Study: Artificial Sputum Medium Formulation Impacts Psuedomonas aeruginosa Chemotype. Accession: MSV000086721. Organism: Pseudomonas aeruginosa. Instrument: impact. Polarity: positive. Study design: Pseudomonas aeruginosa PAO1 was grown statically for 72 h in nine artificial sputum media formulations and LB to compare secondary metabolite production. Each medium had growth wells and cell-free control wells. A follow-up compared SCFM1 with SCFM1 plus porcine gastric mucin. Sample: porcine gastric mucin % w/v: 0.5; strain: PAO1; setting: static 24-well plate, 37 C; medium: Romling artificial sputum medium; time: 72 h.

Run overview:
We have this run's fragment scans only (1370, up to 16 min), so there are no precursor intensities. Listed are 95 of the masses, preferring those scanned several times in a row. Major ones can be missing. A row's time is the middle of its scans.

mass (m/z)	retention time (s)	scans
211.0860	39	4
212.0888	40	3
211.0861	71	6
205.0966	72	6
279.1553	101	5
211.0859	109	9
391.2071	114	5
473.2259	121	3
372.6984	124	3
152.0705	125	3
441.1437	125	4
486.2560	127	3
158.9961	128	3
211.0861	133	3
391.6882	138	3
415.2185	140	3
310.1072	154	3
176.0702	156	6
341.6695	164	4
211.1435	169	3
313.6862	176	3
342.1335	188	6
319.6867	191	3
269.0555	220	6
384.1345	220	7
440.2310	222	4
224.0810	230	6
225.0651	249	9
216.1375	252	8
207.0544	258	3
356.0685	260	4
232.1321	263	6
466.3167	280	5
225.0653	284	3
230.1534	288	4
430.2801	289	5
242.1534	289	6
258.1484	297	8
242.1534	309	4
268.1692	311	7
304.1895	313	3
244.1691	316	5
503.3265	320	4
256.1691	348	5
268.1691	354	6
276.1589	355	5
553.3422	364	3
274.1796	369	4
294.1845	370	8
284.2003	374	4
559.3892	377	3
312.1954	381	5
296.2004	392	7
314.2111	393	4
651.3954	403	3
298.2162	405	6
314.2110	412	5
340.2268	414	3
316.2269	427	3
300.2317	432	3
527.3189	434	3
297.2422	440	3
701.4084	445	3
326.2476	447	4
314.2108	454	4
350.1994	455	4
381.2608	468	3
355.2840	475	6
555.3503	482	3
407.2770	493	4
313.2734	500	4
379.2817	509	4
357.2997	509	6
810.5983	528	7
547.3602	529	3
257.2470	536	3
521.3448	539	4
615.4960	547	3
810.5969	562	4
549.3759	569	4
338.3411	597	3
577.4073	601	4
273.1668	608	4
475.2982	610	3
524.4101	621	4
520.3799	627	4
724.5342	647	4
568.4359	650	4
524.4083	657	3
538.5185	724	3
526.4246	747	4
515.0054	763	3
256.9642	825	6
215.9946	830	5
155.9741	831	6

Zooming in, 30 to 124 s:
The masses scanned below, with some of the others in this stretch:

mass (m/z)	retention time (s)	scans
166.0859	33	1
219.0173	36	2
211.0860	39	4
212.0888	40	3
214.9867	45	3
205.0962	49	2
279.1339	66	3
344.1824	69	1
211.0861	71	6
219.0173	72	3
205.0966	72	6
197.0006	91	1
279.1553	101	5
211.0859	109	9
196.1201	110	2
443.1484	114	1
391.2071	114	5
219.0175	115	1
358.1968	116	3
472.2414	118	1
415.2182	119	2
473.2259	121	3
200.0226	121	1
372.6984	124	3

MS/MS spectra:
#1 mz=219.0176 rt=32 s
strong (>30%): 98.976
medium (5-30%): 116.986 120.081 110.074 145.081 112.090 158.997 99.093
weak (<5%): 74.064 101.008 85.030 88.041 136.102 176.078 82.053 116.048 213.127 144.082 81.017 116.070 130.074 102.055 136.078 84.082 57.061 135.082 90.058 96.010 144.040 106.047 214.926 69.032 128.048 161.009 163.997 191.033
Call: Likely inorganic or metal-containing ion. This scan alone may not settle the call. (p = 0.78)

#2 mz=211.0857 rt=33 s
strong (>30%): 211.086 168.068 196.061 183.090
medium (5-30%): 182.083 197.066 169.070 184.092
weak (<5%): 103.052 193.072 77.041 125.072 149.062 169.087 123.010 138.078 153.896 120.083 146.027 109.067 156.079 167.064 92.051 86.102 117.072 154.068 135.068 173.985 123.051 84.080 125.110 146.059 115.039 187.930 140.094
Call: Ion formula C13H11N2O+; adduct and structure open. This scan alone may not settle the call.

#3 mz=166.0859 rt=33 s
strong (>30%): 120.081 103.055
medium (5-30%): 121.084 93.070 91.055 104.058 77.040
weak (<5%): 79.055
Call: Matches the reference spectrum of Phenylalanine. Formula C9H11NO2, ion [M+H]+, structure NC(Cc1ccccc1)C(=O)O. Compound class: Carboxylic acids and derivatives.
Peaks:
  m/z 120.081 C8H10N+ phenylalanine immonium
  m/z 103.055 C8H7+ (loss of CH5NO2)
  m/z 93.070 C7H9+ (loss of C2H3NO2)
  m/z 91.055 C7H7+ benzyl/tropylium

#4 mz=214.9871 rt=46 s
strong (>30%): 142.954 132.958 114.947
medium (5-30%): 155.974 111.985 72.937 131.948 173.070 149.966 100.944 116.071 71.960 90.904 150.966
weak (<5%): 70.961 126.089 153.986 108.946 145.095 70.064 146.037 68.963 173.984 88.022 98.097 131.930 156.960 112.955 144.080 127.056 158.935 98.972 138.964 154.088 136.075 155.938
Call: Likely inorganic or metal-containing ion. (p = 0.80)

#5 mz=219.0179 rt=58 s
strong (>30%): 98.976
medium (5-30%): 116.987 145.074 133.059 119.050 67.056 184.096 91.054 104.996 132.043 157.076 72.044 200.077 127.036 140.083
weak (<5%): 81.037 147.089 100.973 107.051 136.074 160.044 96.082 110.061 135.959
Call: Likely inorganic or metal-containing ion. This scan alone may not settle the call. (p = 0.78)

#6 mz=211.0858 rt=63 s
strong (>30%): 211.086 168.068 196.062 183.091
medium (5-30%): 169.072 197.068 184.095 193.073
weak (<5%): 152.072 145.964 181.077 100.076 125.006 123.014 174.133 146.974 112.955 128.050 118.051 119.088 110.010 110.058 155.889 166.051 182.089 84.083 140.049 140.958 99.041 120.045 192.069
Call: Likely Pyocyanin, C[n+]1c2ccccc2nc2c([O-])cccc21 (C13H10N2O, [M+H]+). This scan alone may not settle the call. (p = 0.70).
Peaks:
  m/z 211.086 precursor
  m/z 196.062 C12H8N2O+•
  m/z 183.091 C12H11N2+ (loss of CO)
  m/z 168.068 C11H8N2+•
  m/z 140.049 C10H6N+ (loss of C3H5NO)
  m/z 128.050 C9H6N+ (loss of C4H5NO)
  m/z 120.045 C7H6NO+ (loss of C6H5N)
Structure candidates, most likely first:
  70% Pyocyanin, C[n+]1c2ccccc2nc2c([O-])cccc21 as [M+H]+
  8% C[n+]1c2ccccc2nc2cc(O)ccc21 as [M]+
  22% not listed

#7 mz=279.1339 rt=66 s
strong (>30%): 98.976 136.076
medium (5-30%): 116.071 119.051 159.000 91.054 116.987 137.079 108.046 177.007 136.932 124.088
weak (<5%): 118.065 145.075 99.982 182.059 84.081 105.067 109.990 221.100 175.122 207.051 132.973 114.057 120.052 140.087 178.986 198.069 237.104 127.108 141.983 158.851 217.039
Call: Ion formula C14H19N2O4+; adduct and structure open. Some main peaks are unassigned, so the spectrum may be mixed.

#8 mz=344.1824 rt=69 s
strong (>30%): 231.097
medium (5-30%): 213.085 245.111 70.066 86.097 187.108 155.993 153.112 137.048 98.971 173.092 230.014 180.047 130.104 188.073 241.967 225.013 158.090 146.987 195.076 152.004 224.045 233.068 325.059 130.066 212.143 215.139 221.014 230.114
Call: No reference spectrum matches. No formula scored well. Small ions: 130.066 C9H8N+, 86.097 C5H12N+, 70.066 C4H8N+.

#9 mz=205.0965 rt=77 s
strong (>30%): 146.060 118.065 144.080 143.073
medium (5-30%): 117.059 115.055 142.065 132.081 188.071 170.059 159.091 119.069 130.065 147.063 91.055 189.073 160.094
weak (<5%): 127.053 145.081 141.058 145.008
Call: Putatively Tryptophan (C11H12N2O2, [M+H]+): NC(Cc1c[nH]c2ccccc12)C(=O)O. Class: Organoheterocyclic compounds / Indoles and derivatives.
Peaks:
  m/z 188.071 C11H10NO2+ (loss of NH3)
  m/z 170.059 C11H8NO+ (loss of H2O + NH3)
  m/z 159.091 C10H11N2+ tryptophan immonium
  m/z 146.060 C9H8NO+ (loss of C2H5NO)
  m/z 144.080 C10H10N+ (loss of CH3NO2)
  m/z 143.073 C10H9N+•
  m/z 142.065 C10H8N+ (loss of CH5NO2)
  m/z 132.081 C9H10N+ (loss of C2H3NO2)
  m/z 130.065 C9H8N+ indolylmethyl (quinolinium)
  m/z 118.065 C8H8N+ (loss of C3H5NO2)
  m/z 115.055 C9H7+ (loss of C2H6N2O2)

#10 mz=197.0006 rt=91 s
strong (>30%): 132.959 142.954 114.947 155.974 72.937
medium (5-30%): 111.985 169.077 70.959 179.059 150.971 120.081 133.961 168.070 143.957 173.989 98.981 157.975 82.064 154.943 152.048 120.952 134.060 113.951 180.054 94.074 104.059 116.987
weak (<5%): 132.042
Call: Likely inorganic or metal-containing ion. (p = 0.80)

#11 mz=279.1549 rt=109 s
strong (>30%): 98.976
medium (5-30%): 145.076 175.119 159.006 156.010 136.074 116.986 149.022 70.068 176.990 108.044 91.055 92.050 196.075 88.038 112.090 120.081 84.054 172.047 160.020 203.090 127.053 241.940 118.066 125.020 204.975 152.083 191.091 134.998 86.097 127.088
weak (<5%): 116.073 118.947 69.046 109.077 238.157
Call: Ion formula probably C14H24NaO4+. The call may need more than this one scan. Some main peaks are unassigned, so the spectrum may be mixed.

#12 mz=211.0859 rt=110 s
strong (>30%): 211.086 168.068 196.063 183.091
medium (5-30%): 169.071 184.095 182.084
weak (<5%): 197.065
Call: [M+H]+, C13H10N2O, Cn1c2cccc(=O)c-2nc2ccccc21, Pyocyanin [level 2]. (Organoheterocyclic compounds > Diazanaphthalenes).
Peaks:
  m/z 211.086 precursor
  m/z 196.063 C12H8N2O+•
  m/z 183.091 C12H11N2+ (loss of CO)
  m/z 168.068 C11H8N2+•

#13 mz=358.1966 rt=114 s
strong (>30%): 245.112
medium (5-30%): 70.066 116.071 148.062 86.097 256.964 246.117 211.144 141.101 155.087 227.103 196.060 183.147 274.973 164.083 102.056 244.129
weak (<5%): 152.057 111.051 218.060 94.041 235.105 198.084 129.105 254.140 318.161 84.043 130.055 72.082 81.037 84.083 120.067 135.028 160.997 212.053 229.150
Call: Ion C16H28N3O6+, likely [M+H]+ of C16H27N3O6; structure open. (p = 0.81).
Peaks:
  m/z 245.112 C10H17N2O5+ (loss of C6H11NO)
  m/z 244.129 C10H18N3O4+ (loss of C6H10O2)
  m/z 227.103 C10H15N2O4+ (loss of C6H13NO2)
  m/z 211.144 C11H19N2O2+ (loss of C5H9NO4)
  m/z 196.060 C9H10NO4+ (loss of C7H18N2O2)
Structure candidates for C16H27N3O6 [M+H]+, most likely first:
  12% Leu-Pro-Glu, CC(C)CC(N)C(=O)N1CCCC1C(=O)NC(CCC(=O)O)C(=O)O
  9% Ile-Pro-Glu, CCC(C)C(N)C(=O)N1CCCC1C(=O)NC(CCC(=O)O)C(=O)O
  4% CCC(C)C(N)C(=O)N1CCCC1C(=O)NC(C(=O)O)C(C)C(=O)O (in silico)
  75% not listed

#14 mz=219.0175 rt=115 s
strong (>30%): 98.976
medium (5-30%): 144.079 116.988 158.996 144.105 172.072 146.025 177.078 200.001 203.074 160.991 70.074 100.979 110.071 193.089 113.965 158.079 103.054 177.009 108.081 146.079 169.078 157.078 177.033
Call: Likely inorganic or metal-containing ion. This scan alone may not settle the call. (p = 0.78)

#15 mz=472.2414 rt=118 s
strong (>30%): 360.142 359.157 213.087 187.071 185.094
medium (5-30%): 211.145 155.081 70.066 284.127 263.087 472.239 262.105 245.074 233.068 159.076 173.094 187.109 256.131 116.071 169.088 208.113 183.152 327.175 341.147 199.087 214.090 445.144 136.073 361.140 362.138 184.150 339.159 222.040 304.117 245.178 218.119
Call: Ion formula probably C20H34N5O8+. This scan alone may not settle the call. (p = 0.69).
Peaks:
  m/z 472.239 precursor
  m/z 361.140 C18H21N2O6+
  m/z 360.142 C17H20N4O5+•
  m/z 327.175 C12H27N2O8+ (loss of C8H7N3)
  m/z 284.127 C17H18NO3+
  m/z 263.087 C9H15N2O7+
  m/z 245.074 C7H11N5O5+•
  m/z 213.087 C9H13N2O4+
  m/z 211.145 C11H19N2O2+
  m/z 199.087 C12H11N2O+
  m/z 187.109 C11H13N3+•
  m/z 187.071 C7H11N2O4+
  m/z 185.094 C11H11N3+•
  m/z 173.094 C10H11N3+•
  m/z 169.088 C12H11N+•
  m/z 159.076 C6H11N2O3+
  m/z 155.081 C7H11N2O2+
  m/z 116.071 C5H10NO2+

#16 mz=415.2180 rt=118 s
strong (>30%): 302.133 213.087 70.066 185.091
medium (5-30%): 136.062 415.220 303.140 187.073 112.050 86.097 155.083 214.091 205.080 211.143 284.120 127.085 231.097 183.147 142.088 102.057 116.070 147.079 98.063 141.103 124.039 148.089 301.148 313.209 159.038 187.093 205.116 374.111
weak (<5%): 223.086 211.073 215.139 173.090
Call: Ion C18H31N4O7+, likely [M+H]+ of C18H30N4O7; structure open. (p = 0.90).
Peaks:
  m/z 415.220 precursor
  m/z 302.133 C12H20N3O6+ (loss of C6H11NO)
  m/z 231.097 C9H15N2O5+ (loss of C9H16N2O2)
  m/z 223.086 C14H11N2O+
  m/z 215.139 C10H19N2O3+
  m/z 213.087 C9H13N2O4+
  m/z 211.143 C11H19N2O2+
  m/z 187.073 C10H9N3O+•
  m/z 185.091 C8H13N2O3+
  m/z 136.062 C7H8N2O+•
  m/z 124.039 C6H6NO2+
  m/z 116.070 C5H10NO2+
  m/z 112.050 C4H6N3O+
  m/z 86.097 C5H12N+
  m/z 70.066 C4H8N+
Structure candidates for C18H30N4O7 [M+H]+, most likely first:
  11% CCC(C)C(N)C(=O)N1CCCC1C(=O)NC(CC(=O)O)C(=O)NC(C)C(=O)O (in silico)
  6% CC(C)CC(N)C(=O)N1CCCC1C(=O)NC(CC(=O)O)C(=O)NC(C)C(=O)O (in silico)
  83% not listed

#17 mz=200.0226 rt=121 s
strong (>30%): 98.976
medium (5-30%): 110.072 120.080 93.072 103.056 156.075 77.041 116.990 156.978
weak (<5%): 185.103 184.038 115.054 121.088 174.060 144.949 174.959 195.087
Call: Likely inorganic or metal-containing ion. This scan alone may not settle the call. (p = 0.78)

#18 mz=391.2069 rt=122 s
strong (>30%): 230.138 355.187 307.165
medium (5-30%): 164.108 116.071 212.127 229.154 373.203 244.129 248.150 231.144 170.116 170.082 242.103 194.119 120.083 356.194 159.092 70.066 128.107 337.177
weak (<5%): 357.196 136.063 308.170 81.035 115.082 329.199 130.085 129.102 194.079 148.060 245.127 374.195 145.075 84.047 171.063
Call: Ion C17H31N2O8+, likely [M+H]+ of C17H30N2O8; structure open. (p = 0.91). Likely class: Carboxylic acids and derivatives.
Peaks:
  m/z 355.187 C17H27N2O6+ (loss of 2 H2O)
  m/z 307.165 C16H23N2O4+
  m/z 230.138 C11H20NO4+ (loss of C6H11NO4)
  m/z 229.154 C11H21N2O3+ (loss of C6H10O5)
  m/z 212.127 C11H18NO3+ (loss of C6H13NO5)
  m/z 164.108 C10H14NO+
  m/z 159.092 C10H11N2+
  m/z 130.085 C6H12NO2+
  m/z 129.102 C6H13N2O+
  m/z 128.107 C7H14NO+
  m/z 116.071 C5H10NO2+
  m/z 70.066 C4H8N+
Structure candidates for C17H30N2O8 [M+H]+, most likely first:
  17% CC(C)CC(NCC(=O)C(O)C(O)C(O)CO)C(=O)N1CCCC1C(=O)O (in silico)
  3% CCC(C)C(NCC(=O)C(O)C(O)C(O)CO)C(=O)N1CCCC1C(=O)O (in silico)
  80% not listed

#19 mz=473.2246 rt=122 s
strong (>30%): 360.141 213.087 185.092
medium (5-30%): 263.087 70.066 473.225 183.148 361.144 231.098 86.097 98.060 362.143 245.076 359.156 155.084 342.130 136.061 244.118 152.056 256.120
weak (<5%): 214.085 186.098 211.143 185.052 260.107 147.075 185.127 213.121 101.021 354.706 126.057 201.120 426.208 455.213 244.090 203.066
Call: Ion C20H33N4O9+, likely [M+H]+ of C20H32N4O9; structure open. (p = 0.83).
Peaks:
  m/z 473.225 precursor
  m/z 359.156 C14H23N4O7+ (loss of C6H10O2)
  m/z 342.130 C14H20N3O7+ (loss of C6H13NO2)
  m/z 263.087 C9H15N2O7+
  m/z 260.107 C18H14NO+
  m/z 245.076 C9H13N2O6+
  m/z 244.118 C11H18NO5+
  m/z 231.098 C9H15N2O5+
  m/z 213.087 C9H13N2O4+
  m/z 211.143 C11H19N2O2+
  m/z 185.127 C9H17N2O2+
  m/z 185.092 C8H13N2O3+
  m/z 155.084 C12H11+
  m/z 152.056 C4H10NO5+
  m/z 136.061 C4H10NO4+
  m/z 98.060 C5H8NO+
  m/z 86.097 C5H12N+
  m/z 70.066 C4H8N+
Structure candidates for C20H32N4O9 [M+H]+, most likely first:
  11% CCC(C)C(N)C(=O)N1CCCC1C(=O)NC(CC(=O)O)C(=O)NC(CCC(=O)O)C(=O)O (in silico)
  6% CC(C)CC(N)C(=O)N1CCCC1C(=O)NC(CC(=O)O)C(=O)NC(CCC(=O)O)C(=O)O (in silico)
  83% not listed

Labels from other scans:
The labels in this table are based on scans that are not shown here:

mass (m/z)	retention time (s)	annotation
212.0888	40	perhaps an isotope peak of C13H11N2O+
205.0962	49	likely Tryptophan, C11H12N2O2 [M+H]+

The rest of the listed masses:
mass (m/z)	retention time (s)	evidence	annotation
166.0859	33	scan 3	putatively Phenylalanine, C9H11NO2 [M+H]+
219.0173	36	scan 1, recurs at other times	probably an inorganic or metal-containing ion (perhaps background, or a peak's tail)
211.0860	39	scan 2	probably C13H11N2O+
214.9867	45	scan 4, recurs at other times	probably an inorganic or metal-containing ion (perhaps background, or a peak's tail)
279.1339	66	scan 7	probably C14H19N2O4+ (the spectrum may be mixed)
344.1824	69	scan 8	unknown
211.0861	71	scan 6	likely Pyocyanin, C13H10N2O [M+H]+
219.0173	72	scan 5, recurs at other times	probably an inorganic or metal-containing ion (perhaps background, or a peak's tail)
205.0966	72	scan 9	putatively Tryptophan, C11H12N2O2 [M+H]+
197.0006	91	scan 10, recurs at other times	probably an inorganic or metal-containing ion (perhaps background, or a peak's tail)
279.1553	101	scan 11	tentatively C14H24NaO4+ (the spectrum may be mixed)
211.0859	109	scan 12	putatively Pyocyanin, C13H10N2O [M+H]+
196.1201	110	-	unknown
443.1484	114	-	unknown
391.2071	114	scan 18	probably C17H30N2O8 [M+H]+
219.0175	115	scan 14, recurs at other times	probably an inorganic or metal-containing ion (perhaps background, or a peak's tail)
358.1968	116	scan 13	probably C16H27N3O6 [M+H]+
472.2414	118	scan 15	tentatively C20H34N5O8+
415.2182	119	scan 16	probably C18H30N4O7 [M+H]+
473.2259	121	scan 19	probably C20H32N4O9 [M+H]+
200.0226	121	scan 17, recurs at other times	probably an inorganic or metal-containing ion (perhaps background, or a peak's tail)
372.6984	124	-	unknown